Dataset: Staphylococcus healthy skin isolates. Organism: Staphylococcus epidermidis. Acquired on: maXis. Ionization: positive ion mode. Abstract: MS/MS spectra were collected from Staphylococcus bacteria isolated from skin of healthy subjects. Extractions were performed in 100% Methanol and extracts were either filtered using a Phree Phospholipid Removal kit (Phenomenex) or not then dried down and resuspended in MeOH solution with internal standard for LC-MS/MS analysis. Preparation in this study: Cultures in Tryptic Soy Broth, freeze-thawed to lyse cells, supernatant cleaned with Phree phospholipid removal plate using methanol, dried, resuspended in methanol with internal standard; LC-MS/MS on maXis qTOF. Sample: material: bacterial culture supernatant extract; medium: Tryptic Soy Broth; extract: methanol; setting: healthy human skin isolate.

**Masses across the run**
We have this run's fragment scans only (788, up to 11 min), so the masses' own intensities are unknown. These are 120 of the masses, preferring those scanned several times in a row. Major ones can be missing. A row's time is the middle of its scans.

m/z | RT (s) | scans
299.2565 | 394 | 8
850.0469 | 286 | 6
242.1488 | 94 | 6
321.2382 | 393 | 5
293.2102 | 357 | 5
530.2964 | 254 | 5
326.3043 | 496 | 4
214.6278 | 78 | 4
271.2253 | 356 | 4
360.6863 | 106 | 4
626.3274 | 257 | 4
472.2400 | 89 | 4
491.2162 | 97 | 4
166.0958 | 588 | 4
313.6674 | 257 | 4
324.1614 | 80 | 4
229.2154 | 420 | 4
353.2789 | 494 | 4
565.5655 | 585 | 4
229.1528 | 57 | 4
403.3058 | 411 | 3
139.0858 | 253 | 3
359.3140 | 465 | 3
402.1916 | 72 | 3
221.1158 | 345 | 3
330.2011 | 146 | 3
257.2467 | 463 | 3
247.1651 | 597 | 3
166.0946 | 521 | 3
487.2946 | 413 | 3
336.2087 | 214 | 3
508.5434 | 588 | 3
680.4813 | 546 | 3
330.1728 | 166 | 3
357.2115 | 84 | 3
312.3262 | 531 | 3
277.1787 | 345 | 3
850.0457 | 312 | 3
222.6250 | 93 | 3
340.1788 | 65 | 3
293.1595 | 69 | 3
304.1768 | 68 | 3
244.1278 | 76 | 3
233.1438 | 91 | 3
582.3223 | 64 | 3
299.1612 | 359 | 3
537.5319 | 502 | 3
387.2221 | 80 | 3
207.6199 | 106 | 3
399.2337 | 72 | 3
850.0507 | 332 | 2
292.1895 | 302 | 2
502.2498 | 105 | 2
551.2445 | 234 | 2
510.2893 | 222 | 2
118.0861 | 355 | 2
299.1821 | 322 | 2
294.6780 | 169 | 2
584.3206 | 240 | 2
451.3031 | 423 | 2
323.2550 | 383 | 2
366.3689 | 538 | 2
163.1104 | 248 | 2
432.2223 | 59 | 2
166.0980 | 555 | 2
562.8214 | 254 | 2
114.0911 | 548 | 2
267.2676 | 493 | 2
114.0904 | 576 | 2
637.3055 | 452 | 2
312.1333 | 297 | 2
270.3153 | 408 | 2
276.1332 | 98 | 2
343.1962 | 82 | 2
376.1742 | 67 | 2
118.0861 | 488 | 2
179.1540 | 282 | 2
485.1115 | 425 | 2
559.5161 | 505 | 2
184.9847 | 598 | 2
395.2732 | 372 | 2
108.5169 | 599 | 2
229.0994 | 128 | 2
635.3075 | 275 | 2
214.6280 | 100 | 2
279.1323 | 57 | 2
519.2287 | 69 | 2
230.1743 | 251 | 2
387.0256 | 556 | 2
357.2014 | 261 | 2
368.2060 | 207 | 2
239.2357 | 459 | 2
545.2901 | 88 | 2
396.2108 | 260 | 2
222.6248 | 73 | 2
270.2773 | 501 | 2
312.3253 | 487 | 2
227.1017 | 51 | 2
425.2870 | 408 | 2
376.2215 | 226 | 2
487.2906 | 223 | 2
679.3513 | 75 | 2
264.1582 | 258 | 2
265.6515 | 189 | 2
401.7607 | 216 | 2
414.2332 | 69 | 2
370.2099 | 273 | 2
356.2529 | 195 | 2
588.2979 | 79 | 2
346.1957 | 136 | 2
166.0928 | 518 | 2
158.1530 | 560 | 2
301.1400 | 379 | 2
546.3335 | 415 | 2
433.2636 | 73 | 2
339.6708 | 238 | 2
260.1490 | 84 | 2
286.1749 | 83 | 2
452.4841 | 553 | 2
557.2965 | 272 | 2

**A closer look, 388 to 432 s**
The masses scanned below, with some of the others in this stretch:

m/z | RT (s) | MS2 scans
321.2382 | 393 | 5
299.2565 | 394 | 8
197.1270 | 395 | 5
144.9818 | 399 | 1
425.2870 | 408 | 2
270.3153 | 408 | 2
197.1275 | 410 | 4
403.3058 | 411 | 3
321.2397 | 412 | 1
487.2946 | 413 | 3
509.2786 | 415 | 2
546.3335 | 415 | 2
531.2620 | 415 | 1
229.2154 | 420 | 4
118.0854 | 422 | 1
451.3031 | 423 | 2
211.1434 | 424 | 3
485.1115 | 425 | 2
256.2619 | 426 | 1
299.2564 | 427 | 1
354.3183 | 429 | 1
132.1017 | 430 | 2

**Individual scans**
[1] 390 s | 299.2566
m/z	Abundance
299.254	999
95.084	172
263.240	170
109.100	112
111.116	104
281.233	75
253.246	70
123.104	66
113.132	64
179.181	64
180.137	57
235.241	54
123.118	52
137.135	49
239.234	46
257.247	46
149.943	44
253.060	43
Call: Best ion formula, uncertain: C18H35O3+.

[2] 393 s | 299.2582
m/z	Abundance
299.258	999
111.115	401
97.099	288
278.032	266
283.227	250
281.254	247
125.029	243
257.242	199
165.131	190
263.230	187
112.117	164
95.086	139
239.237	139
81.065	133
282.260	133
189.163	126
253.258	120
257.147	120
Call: Ion formula C18H35O3+; adduct and structure open. This scan alone may not settle the call. Much of the strong signal is not assigned to this ion.

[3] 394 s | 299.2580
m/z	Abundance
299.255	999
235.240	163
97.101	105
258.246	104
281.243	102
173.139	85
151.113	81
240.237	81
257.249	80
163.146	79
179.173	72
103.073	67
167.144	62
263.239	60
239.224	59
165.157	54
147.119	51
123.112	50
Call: Best ion formula, uncertain: C18H35O3+.

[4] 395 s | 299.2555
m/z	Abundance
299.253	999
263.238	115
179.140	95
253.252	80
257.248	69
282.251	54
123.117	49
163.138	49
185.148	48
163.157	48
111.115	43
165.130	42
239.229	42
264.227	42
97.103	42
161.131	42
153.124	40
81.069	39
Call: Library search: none. Formula: undetermined. Losses from the precursor: C2H2O to 257.248, CH2O2 to 253.252. Fragments with one fitting formula: 123.117 C9H15+, 97.103 C7H13+.

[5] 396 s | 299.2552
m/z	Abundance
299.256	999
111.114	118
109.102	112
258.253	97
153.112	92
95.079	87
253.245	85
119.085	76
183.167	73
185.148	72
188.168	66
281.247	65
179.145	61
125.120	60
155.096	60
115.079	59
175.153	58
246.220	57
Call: Best ion formula, uncertain: C18H35O3+. This scan alone may not settle the call.

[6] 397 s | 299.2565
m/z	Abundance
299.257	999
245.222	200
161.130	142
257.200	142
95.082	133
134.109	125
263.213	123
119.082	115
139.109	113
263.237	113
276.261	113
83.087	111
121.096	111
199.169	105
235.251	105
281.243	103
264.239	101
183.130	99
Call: Best ion formula, uncertain: C18H35O3+.

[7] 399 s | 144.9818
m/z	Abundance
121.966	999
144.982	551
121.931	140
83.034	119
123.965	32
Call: Best ion formula, uncertain: C5H2N2NaS+. This scan alone may not settle the call. Much of the strong signal is not assigned to this ion.

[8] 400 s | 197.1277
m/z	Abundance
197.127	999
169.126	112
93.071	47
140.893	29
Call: Ion formula C10H17N2O2+; adduct and structure open. This scan alone may not settle the call.

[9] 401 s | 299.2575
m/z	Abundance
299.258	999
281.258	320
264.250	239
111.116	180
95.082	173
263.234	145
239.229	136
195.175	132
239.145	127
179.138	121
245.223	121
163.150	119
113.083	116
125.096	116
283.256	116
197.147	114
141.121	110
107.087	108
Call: Ion formula C18H35O3+; adduct and structure open. This scan alone may not settle the call.

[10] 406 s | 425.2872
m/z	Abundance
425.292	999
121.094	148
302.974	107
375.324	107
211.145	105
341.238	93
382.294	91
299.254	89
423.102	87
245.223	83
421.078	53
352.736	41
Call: Best ion formula, uncertain: C22H42NaO6+. This ion alone may not settle the call.

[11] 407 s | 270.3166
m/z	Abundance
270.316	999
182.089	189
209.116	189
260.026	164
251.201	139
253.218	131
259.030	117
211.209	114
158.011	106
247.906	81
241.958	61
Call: Best ion formula, uncertain: C18H40N+. This scan alone may not settle the call. Much of the strong signal is not assigned to this ion.

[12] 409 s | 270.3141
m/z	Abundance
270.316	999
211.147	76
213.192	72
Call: Ion formula C18H40N+; adduct and structure open. This scan alone may not settle the call.

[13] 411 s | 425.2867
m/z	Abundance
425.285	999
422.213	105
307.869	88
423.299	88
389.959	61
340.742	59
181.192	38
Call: Best ion formula, uncertain: C22H42NaO6+. This ion alone may not settle the call.

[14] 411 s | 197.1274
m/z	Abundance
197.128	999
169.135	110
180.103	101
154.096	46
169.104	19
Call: Best ion formula, uncertain: C10H17N2O2+. (p = 0.52).
Peak assignments: 169.135 C9H17N2O+ loss of CO | 180.103 C10H14NO2+ loss of NH3 | 197.128 C10H17N2O2+ (precursor)

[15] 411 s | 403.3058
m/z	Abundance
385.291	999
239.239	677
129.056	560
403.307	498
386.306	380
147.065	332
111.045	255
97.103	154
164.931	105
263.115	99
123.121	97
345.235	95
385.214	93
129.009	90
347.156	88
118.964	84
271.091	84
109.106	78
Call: Likely formula C22H42O6 ([M+H]+, ion C22H43O6+). (p = 0.86).
Peak assignments: 111.045 C6H7O2+ | 129.056 C6H9O3+ | 147.065 C6H11O4+ | 239.239 C16H31O+ | 385.291 C22H41O5+ loss of H2O | 403.307 C22H43O6+ (precursor)
Ranked candidates for C22H42O6 [M+H]+: Span 40, CCCCCCCCCCCCCCCC(=O)OCC(O)C1OCC(O)C1O: 0.26 | something else: 0.74

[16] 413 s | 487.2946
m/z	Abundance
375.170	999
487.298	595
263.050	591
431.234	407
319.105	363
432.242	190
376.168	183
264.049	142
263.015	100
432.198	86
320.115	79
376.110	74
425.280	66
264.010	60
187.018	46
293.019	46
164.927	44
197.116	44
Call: [M+H]+ of C29H43O4P; best candidate, uncertain: CC(C)(C)c1cc2c(c(C(C)(C)C)c1)OP(=O)(O)Oc1c(cc(C(C)(C)C)cc1C(C)(C)C)C2. (p = 0.54).
Peak assignments: 319.105 C17H20O4P+ | 375.170 C21H28O4P+ | 431.234 C25H36O4P+ loss of C4H8 | 487.298 C29H44O4P+ (precursor)
Ranked candidates for C29H43O4P [M+H]+: CC(C)(C)c1cc2c(c(C(C)(C)C)c1)OP(=O)(O)Oc1c(cc(C(C)(C)C)cc1C(C)(C)C)C2: 0.54 | COP1(=O)Oc2c(cc(C(C)(C)C)cc2C(C)(C)C)-c2cc(C(C)(C)C)cc(C(C)(C)C)c2O1: 0.03 | CC(C)(C)c1cc(C(C)(C)C)c2cc1Cc1cc(c(C(C)(C)C)cc1C(C)(C)C)OP(=O)(O)O2: 0.03 | something else: 0.40

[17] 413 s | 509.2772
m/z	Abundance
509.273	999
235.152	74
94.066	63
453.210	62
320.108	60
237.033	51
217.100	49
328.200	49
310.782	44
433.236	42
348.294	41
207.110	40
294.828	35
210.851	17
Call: Appears at about the same time as scan 16, and the two masses fit one molecule, C29H43O4P, as [M+H]+ there and [M+Na]+ here. That would make the ion C29H43NaO4P+.

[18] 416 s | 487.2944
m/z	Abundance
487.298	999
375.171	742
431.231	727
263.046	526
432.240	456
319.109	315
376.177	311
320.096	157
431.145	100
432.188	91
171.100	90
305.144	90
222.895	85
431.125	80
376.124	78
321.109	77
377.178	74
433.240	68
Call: [M+H]+ of C29H43O4P; best candidate, uncertain: CC(C)(C)c1cc2c(c(C(C)(C)C)c1)OP(=O)(O)Oc1c(cc(C(C)(C)C)cc1C(C)(C)C)C2. (p = 0.53).
Peak assignments: 319.109 C17H20O4P+ | 375.171 C21H28O4P+ | 431.231 C25H36O4P+ loss of C4H8 | 487.298 C29H44O4P+ (precursor)
Ranked candidates for C29H43O4P [M+H]+: CC(C)(C)c1cc2c(c(C(C)(C)C)c1)OP(=O)(O)Oc1c(cc(C(C)(C)C)cc1C(C)(C)C)C2: 0.53 | COP1(=O)Oc2c(cc(C(C)(C)C)cc2C(C)(C)C)-c2cc(C(C)(C)C)cc(C(C)(C)C)c2O1: 0.03 | CC(C)(C)c1cc(C(C)(C)C)c2cc1Cc1cc(c(C(C)(C)C)cc1C(C)(C)C)OP(=O)(O)O2: 0.03 | something else: 0.41

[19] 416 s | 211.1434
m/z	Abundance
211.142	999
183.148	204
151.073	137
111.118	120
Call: Best ion formula, uncertain: C11H19N2O2+. (p = 0.54).
Peak assignments: 111.118 C8H15+ | 183.148 C10H19N2O+ loss of CO | 211.142 C11H19N2O2+ (precursor)
Ranked candidates for C11H18N2O2 [M+H]+: Cyclo(proline-leucine), CC(C)CC1NC(=O)C2CCCN2C1=O: 0.30 | something else: 0.70

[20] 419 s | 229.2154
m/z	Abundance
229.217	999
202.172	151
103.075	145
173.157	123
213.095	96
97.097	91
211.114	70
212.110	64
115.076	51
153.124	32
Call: Best ion formula, uncertain: C14H29O2+.

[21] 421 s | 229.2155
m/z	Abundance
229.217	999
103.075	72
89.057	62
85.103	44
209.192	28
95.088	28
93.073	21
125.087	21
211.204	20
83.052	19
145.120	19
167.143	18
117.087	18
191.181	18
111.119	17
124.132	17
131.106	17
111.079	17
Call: Likely formula C14H28O2 ([M+H]+, ion C14H29O2+).

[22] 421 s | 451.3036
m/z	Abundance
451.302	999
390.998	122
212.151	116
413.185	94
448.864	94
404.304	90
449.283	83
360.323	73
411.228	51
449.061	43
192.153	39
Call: Best ion formula, uncertain: C24H44NaO6+. This ion alone may not settle the call.

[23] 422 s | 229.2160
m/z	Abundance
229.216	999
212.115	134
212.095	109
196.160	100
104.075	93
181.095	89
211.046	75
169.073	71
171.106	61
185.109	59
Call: Ion formula C14H29O2+; adduct and structure open. This scan alone may not settle the call.

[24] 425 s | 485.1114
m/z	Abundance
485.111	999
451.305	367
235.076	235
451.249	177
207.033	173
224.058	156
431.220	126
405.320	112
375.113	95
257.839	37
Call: Best ion formula, uncertain: C23H21F3N2NaO3S+. This ion alone may not settle the call.

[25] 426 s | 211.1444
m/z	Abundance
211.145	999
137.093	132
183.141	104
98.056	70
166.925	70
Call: Best ion formula, uncertain: C11H19N2O2+.

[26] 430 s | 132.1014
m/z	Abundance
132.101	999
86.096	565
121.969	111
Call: Likely formula C6H13NO2 ([M+H]+, ion C6H14NO2+). This scan alone may not settle the call. (p = 0.93).
Peak assignments: 86.096 C5H12N+ loss of CH2O2 | 132.101 C6H14NO2+ (precursor)
Ranked candidates for C6H13NO2 [M+H]+: Leucine, CC(C)CC(N)C(=O)O: 0.36 | Isoleucine, CCC(C)C(N)C(=O)O: 0.12 | something else: 0.52

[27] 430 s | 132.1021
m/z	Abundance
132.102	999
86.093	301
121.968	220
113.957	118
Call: Ion formula C6H14NO2+; adduct and structure open.

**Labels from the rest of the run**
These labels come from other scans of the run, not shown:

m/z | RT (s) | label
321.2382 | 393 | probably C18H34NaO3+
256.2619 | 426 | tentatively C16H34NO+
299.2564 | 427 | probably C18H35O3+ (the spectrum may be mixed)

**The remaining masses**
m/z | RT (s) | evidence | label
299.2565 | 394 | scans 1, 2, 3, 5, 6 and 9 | tentatively C18H35O3+
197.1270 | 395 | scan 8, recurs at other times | probably C10H17N2O2+ (perhaps background, or a peak's tail)
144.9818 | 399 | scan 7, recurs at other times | tentatively C5H2N2NaS+ (the spectrum may be mixed) (perhaps background, or a peak's tail)
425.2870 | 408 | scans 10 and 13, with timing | probably [M+Na]+ of the molecule that gives 403.3058 (C22H42O6)
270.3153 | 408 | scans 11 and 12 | tentatively C18H40N+ (the spectrum may be mixed)
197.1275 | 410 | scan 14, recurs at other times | tentatively C10H17N2O2+ (perhaps background, or a peak's tail)
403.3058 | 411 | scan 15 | probably C22H42O6 [M+H]+
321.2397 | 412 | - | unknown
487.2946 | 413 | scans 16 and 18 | tentatively CC(C)(C)c1cc2c(c(C(C)(C)C)c1)OP(=O)(O)Oc1c(cc(C(C)(C)C)cc1C(C)(C)C)C2, C29H43O4P [M+H]+, usually a lab contaminant
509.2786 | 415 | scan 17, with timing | probably [M+Na]+ of the molecule that gives 487.2946 (C29H43O4P), usually a lab contaminant
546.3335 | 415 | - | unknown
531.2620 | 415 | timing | probably [M+2Na-H]+ of the molecule that gives 487.2946 (C29H43O4P), usually a lab contaminant
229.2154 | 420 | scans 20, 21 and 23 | probably C14H28O2 [M+H]+
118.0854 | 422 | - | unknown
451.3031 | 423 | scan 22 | tentatively C24H44NaO6+
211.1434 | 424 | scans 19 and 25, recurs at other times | tentatively C11H19N2O2+ (perhaps background, or a peak's tail)
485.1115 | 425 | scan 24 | tentatively C23H21F3N2NaO3S+
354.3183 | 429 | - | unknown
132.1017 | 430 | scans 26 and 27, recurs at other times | probably C6H13NO2 [M+H]+ (perhaps background, or a peak's tail)

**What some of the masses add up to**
- At 411 s, 2 masses probably come from one molecule, C22H42O6: 403.3058 [M+H]+ and 425.2870 [M+Na]+.
- At 413 s, 3 masses probably come from one molecule, tentatively CC(C)(C)c1cc2c(c(C(C)(C)C)c1)OP(=O)(O)Oc1c(cc(C(C)(C)C)cc1C(C)(C)C)C2 (C29H43O4P), usually a lab contaminant: 487.2946 [M+H]+, 509.2786 [M+Na]+ and 531.2620 [M+2Na-H]+.